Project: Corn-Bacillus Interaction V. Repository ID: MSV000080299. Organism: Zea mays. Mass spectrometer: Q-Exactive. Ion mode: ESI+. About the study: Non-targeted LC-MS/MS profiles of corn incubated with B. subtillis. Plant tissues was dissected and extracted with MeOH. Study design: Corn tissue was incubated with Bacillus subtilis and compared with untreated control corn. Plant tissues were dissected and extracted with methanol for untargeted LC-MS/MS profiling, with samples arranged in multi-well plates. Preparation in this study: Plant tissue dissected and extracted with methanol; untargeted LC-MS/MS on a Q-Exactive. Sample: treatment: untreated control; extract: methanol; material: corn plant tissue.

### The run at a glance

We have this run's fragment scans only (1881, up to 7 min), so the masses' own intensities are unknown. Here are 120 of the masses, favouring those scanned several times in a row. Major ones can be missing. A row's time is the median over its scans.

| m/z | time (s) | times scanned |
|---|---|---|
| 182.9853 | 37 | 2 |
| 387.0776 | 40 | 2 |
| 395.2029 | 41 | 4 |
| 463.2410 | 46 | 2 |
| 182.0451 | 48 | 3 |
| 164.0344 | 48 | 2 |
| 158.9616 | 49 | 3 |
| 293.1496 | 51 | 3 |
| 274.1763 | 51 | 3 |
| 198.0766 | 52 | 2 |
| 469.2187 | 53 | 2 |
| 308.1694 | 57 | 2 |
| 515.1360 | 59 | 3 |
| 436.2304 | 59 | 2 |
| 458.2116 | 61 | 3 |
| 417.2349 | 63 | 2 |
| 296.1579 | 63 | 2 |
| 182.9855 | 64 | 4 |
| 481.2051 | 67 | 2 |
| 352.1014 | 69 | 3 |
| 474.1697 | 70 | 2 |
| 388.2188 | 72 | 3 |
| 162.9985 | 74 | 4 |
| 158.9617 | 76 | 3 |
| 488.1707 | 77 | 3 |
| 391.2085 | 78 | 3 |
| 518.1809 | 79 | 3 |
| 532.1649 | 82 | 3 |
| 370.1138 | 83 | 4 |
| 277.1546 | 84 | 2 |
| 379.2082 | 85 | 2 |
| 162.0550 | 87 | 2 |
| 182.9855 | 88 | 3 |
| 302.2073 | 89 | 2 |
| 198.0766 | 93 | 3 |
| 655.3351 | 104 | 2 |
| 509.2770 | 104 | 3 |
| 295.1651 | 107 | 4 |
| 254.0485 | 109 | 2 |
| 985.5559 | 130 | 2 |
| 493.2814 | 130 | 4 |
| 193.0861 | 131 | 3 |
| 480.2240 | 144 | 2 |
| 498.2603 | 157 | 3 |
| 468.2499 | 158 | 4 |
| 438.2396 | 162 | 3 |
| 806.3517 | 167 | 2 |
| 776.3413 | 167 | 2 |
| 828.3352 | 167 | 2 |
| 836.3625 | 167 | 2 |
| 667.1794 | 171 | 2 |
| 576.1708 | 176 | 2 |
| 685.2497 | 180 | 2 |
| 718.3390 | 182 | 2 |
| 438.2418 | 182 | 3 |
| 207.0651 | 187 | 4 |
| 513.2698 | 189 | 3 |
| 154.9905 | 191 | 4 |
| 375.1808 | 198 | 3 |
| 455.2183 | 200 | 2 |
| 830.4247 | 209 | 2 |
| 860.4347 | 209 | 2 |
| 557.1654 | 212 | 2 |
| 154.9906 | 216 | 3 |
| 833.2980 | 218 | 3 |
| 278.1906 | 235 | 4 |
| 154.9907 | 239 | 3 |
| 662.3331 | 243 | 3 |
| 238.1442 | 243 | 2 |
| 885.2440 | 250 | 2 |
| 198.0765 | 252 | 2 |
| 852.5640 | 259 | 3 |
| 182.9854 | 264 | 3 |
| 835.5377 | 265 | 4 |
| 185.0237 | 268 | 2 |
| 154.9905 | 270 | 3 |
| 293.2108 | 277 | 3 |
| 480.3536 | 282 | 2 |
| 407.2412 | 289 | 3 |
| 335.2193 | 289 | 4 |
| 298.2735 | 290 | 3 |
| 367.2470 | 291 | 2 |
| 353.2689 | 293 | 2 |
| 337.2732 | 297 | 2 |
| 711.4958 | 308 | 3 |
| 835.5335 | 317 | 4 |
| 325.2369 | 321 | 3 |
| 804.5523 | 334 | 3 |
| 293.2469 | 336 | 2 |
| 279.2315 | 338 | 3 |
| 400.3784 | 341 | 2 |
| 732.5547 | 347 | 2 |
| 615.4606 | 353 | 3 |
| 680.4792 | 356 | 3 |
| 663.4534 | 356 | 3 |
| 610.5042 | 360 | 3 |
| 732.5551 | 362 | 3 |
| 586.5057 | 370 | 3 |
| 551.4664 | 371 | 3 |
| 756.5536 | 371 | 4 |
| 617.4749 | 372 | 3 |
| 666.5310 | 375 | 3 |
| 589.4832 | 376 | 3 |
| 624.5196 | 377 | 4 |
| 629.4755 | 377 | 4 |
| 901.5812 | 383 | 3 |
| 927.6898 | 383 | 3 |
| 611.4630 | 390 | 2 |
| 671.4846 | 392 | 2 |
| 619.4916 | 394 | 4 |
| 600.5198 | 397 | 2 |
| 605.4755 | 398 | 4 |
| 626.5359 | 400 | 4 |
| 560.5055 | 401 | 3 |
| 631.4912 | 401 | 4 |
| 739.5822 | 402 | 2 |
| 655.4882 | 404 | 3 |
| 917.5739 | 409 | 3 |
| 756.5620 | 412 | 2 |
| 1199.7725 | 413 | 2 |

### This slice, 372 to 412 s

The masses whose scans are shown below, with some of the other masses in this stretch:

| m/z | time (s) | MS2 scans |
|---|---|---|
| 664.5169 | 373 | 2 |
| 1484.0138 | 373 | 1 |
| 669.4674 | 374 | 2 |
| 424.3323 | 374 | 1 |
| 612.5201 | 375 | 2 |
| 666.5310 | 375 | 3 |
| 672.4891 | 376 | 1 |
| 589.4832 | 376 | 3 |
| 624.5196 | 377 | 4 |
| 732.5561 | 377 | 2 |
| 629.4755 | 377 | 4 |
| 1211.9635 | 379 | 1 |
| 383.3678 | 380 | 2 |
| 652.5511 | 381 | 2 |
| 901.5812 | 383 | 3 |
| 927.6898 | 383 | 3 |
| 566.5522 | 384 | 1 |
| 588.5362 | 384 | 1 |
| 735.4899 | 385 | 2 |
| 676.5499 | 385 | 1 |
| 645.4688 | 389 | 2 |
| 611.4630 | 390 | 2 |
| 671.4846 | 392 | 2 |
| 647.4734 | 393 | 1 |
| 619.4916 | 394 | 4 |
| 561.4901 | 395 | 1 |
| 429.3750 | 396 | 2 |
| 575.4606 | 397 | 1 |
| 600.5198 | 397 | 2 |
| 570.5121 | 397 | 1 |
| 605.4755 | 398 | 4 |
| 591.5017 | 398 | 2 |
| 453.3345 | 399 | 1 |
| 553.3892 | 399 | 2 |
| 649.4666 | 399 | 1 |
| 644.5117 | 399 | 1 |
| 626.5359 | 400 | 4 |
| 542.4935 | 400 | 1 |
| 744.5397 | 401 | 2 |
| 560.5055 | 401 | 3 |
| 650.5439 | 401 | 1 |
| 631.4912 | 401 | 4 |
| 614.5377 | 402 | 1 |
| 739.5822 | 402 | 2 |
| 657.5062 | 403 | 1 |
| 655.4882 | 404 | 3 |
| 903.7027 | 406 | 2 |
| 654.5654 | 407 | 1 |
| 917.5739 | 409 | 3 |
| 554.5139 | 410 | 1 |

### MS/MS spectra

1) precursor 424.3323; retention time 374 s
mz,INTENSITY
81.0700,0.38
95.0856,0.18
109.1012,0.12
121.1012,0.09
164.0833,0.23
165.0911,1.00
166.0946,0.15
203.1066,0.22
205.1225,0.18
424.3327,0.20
Precursor ion composition C29H44O2+; no structure assigned.
Peak assignments: 424.3327: C29H44O2+ (precursor) | 205.1225: C13H17O2+ | 203.1066: C13H15O2+ | 165.0911: C10H13O2+ | 164.0833: C10H12O2+• | 121.1012: C9H13+ | 109.1012: C8H13+ | 95.0856: C7H11+ | 81.0700: C6H9+

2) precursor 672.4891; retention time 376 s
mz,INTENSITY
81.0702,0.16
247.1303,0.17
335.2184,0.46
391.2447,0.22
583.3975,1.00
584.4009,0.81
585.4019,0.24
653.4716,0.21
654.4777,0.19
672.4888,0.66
Neutral losses: H2O to 654.4777. By mass alone: 81.0702 C6H9+. Formula: undetermined. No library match.

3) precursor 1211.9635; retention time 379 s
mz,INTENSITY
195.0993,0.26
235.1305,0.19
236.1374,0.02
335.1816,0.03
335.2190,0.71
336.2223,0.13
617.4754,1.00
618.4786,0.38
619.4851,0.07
Tentative composition C72H132NaO12+. Another ion of the same compound would help confirm this. Some main peaks are unassigned, so the spectrum may be mixed.

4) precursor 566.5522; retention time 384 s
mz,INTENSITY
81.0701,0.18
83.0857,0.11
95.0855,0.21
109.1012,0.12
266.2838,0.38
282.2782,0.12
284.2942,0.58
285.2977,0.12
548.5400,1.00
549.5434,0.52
C36H72NO3+; most likely C36H71NO3 as [M+H]+. No structure assigned. Estimated probability 0.94. Likely class: Sphingolipids.
Peak assignments: 548.5400: C36H70NO2+ (H2O lost) | 284.2942: C18H38NO+ | 282.2782: C18H36NO+ | 266.2838: C18H36N+ | 109.1012: C8H13+ | 95.0855: C7H11+ | 83.0857: C6H11+ | 81.0701: C6H9+

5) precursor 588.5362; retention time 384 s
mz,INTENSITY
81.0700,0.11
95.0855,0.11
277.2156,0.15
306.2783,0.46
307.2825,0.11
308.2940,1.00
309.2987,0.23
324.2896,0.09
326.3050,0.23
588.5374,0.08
Elutes with scan 4, and the two masses fit one molecule, C36H71NO3, as [M+H]+ there and [M+Na]+ here. Likely the lipid Cer 36:1;O2 (C36H71NO3, [M+Na]+). Another ion of the same compound would help confirm this. Estimated probability 0.85.
Peak assignments: 588.5374: C36H71NNaO3+ (precursor) | 326.3050: C20H40NO2+ | 324.2896: C20H38NO2+ | 95.0855: C7H11+ | 81.0700: C6H9+

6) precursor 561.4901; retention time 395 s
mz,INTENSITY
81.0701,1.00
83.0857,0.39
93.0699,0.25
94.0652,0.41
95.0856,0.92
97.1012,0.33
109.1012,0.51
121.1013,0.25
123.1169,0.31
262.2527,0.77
The ion is C36H65O4+. Estimated probability 0.99. Likely class: Fatty Acyls.
Peak assignments: 123.1169: C9H15+ | 121.1013: C9H13+ | 109.1012: C8H13+ | 97.1012: C7H13+ | 95.0856: C7H11+ | 93.0699: C7H9+ | 83.0857: C6H11+ | 81.0701: C6H9+

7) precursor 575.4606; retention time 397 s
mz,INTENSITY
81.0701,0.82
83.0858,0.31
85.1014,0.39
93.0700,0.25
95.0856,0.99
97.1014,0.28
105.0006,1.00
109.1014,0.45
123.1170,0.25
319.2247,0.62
By mass alone: 123.1170 C9H15+, 109.1014 C8H13+, 97.1014 C7H13+, 95.0856 C7H11+, 93.0700 C7H9+, 85.1014 C6H13+, 83.0858 C6H11+, 81.0701 C6H9+. Formula: undetermined. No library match.

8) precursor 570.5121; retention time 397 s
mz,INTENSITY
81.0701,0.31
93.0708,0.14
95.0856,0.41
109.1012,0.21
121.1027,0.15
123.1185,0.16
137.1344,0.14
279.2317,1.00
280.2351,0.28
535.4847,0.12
By mass alone: 109.1012 C8H13+, 95.0856 C7H11+, 93.0708 C7H9+, 81.0701 C6H9+. Ranked ion formulas (unconfirmed): C34H68NO5+, score 0.31. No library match.

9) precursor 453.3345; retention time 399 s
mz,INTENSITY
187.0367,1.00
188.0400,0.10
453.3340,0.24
Tentative composition C28H46NaO3+. Estimated probability 0.58.
Candidates for C28H46O3 [M+Na]+, with the chance of each: 11% Cc1c(O)cc2c(c1C=O)OC(C)(CCCC(C)CCCC(C)CCCC(C)C)CC2 | 10% Cc1cc(O)c(C=O)c2c1OC(C)(CCCC(C)CCCC(C)CCCC(C)C)CC2 | 6% CC(=O)c1c(O)ccc2c1OC(C)(CCCC(C)CCCC(C)CCCC(C)C)CC2 | 4% CC(=O)c1cc2c(cc1O)OC(C)(CCCC(C)CCCC(C)CCCC(C)C)CC2 | 69% none of these
Peak assignments: 453.3340: C28H46NaO3+ (precursor) | 187.0367: C9H8NaO3+

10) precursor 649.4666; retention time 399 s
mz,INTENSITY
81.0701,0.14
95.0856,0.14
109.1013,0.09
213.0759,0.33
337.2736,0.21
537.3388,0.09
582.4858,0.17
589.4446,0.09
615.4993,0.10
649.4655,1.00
C36H66NaO8+; most likely C36H66O8 as [M+Na]+. No structure assigned. Estimated probability 0.85. Likely class: Carboxylic acids and derivatives. This scan alone may not settle the call.
Peak assignments: 649.4655: C36H66NaO8+ (precursor) | 589.4446: C34H62NaO6+ (C2H4O2 lost) | 537.3388: C28H50NaO8+ | 213.0759: C10H13O5+ | 109.1013: C8H13+ | 95.0856: C7H11+ | 81.0701: C6H9+

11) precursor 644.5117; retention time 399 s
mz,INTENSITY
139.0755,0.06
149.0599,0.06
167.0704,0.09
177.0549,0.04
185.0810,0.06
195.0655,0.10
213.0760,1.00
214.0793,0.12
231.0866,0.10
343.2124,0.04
Elutes with scan 10, and the two masses fit one molecule, C36H66O8, as [M+Na]+ there and [M+NH4]+ here. That would make the ion C36H70NO8+.
Peak assignments: 231.0866: C10H15O6+ | 213.0760: C10H13O5+ | 195.0655: C10H11O4+ | 185.0810: C9H13O4+ | 177.0549: C10H9O3+ | 167.0704: C9H11O3+ | 149.0599: C9H9O2+ | 139.0755: C8H11O2+

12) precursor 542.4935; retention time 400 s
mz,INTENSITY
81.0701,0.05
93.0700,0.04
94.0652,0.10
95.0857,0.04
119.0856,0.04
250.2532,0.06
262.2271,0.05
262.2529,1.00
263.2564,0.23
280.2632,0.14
A weak lead: Cer 36:4;O2, C36H65NO3, [M+H-H2O]+. Estimated probability 0.61.
Peak assignments: 280.2632: C18H34NO+ | 262.2529: C18H32N+ | 250.2532: C17H32N+ | 95.0857: C7H11+ | 94.0652: C6H8N+ | 93.0700: C7H9+ | 81.0701: C6H9+

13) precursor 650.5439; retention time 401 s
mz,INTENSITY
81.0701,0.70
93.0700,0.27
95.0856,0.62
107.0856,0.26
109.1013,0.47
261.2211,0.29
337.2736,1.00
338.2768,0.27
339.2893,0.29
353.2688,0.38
By mass alone: 109.1013 C8H13+, 107.0856 C8H11+, 95.0856 C7H11+, 93.0700 C7H9+, 81.0701 C6H9+. Formula: undetermined. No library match.

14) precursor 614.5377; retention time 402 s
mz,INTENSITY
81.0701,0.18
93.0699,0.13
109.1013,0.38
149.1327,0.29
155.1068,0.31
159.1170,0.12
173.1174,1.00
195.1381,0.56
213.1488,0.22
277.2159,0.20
By mass alone: 159.1170 C12H15+, 149.1327 C11H17+, 109.1013 C8H13+, 93.0699 C7H9+, 81.0701 C6H9+. Ranked ion formulas (unconfirmed): C36H72NO6+, score 0.40. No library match.

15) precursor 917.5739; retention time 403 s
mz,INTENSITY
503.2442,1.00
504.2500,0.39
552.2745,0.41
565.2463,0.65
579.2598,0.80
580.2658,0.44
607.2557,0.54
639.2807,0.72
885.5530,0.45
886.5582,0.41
Formula: undetermined. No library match.

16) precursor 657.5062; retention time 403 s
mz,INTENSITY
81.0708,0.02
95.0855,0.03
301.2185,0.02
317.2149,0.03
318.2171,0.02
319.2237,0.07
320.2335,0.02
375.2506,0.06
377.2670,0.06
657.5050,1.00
Tentative composition C39H70NaO6+.
Peak assignments: 657.5050: C39H70NaO6+ (precursor) | 375.2506: C21H36NaO4+ | 319.2237: C18H32NaO3+ | 95.0855: C7H11+ | 81.0708: C6H9+

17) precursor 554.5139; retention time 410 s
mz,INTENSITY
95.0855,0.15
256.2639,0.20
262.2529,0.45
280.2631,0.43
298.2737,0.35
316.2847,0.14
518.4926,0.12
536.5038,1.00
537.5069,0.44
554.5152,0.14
C34H68NO4+; most likely C34H67NO4 as [M+H]+. No structure assigned. Estimated probability 0.96. Likely class: Sphingolipids.
Peak assignments: 554.5152: C34H68NO4+ (precursor) | 536.5038: C34H66NO3+ (H2O lost) | 518.4926: C34H64NO2+ (2 H2O lost) | 316.2847: C18H38NO3+ | 298.2737: C18H36NO2+ | 280.2631: C18H34NO+ | 262.2529: C18H32N+ | 256.2639: C16H34NO+ | 95.0855: C7H11+

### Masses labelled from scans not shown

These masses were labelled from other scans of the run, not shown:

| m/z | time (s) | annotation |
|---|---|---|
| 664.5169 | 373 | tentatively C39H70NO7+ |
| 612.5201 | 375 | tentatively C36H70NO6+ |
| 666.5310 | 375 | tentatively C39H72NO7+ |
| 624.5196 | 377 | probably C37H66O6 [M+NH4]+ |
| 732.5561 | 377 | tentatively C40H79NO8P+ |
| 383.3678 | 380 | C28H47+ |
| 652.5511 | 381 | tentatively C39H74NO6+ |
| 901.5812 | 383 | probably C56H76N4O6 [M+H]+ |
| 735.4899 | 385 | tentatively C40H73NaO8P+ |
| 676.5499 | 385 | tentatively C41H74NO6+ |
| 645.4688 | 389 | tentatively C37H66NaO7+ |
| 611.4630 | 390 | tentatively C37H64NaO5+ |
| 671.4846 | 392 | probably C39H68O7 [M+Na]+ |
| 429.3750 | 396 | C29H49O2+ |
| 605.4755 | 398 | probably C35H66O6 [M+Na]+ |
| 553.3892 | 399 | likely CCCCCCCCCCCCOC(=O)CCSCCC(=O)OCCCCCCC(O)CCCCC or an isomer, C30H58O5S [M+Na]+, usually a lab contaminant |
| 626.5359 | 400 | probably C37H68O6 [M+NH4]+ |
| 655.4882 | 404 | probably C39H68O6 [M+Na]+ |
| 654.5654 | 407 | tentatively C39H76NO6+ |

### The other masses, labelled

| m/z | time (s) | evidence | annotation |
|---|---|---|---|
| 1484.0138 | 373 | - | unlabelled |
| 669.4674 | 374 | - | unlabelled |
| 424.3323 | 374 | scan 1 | C29H44O2+ |
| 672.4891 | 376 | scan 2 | unlabelled |
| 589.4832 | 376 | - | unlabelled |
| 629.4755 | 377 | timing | probably [M+Na]+ of the molecule that gives 624.5196 (C37H66O6) |
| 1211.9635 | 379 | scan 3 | tentatively C72H132NaO12+ (the spectrum may be mixed) |
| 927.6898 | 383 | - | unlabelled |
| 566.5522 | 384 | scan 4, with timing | probably [M+H]+ of the molecule that gives 588.5362 (likely Cer 36:1;O2) |
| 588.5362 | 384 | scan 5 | likely Cer 36:1;O2, C36H71NO3 [M+Na]+ |
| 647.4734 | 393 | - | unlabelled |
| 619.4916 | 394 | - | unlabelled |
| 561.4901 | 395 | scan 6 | C36H65O4+ |
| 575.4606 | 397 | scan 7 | unlabelled |
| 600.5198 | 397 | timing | probably [M+NH4]+ of the molecule that gives 605.4755 (C35H66O6) |
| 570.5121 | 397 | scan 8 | unlabelled |
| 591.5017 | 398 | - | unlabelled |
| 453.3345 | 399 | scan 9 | tentatively C28H46NaO3+ |
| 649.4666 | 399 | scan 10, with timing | probably [M+Na]+ of the molecule that gives 644.5117 (C36H66O8) |
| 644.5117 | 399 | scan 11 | probably C36H66O8 [M+NH4]+ |
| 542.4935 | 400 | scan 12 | tentatively Cer 36:4;O2, C36H65NO3 [M+H-H2O]+ |
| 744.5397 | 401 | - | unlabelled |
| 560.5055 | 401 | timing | probably [M+H]+ of the molecule that gives 542.4935 (tentatively Cer 36:4;O2) |
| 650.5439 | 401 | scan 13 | unlabelled |
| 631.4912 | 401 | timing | probably [M+Na]+ of the molecule that gives 626.5359 (C37H68O6) |
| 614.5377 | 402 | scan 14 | unlabelled |
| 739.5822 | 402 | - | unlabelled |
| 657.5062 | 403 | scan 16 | tentatively C39H70NaO6+ |
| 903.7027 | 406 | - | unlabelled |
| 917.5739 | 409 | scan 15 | unlabelled |
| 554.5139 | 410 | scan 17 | probably C34H67NO4 [M+H]+ |

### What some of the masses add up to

- At 377 s, 2 masses probably come from one molecule, C37H66O6: 624.5196 [M+NH4]+ and 629.4755 [M+Na]+.
- At 384 s, 2 masses probably come from one molecule, likely Cer 36:1;O2 (C36H71NO3): 588.5362 [M+Na]+ and 566.5522 [M+H]+.
- At 398 s, 2 masses probably come from one molecule, C35H66O6: 605.4755 [M+Na]+ and 600.5198 [M+NH4]+.
- At 399 s, 2 masses probably come from one molecule, C36H66O8: 644.5117 [M+NH4]+ and 649.4666 [M+Na]+.
- At 400 s, 2 masses probably come from one molecule, C37H68O6: 626.5359 [M+NH4]+ and 631.4912 [M+Na]+.
- At 400 s, 2 masses probably come from one molecule, tentatively Cer 36:4;O2 (C36H65NO3): 542.4935 [M+H-H2O]+ and 560.5055 [M+H]+.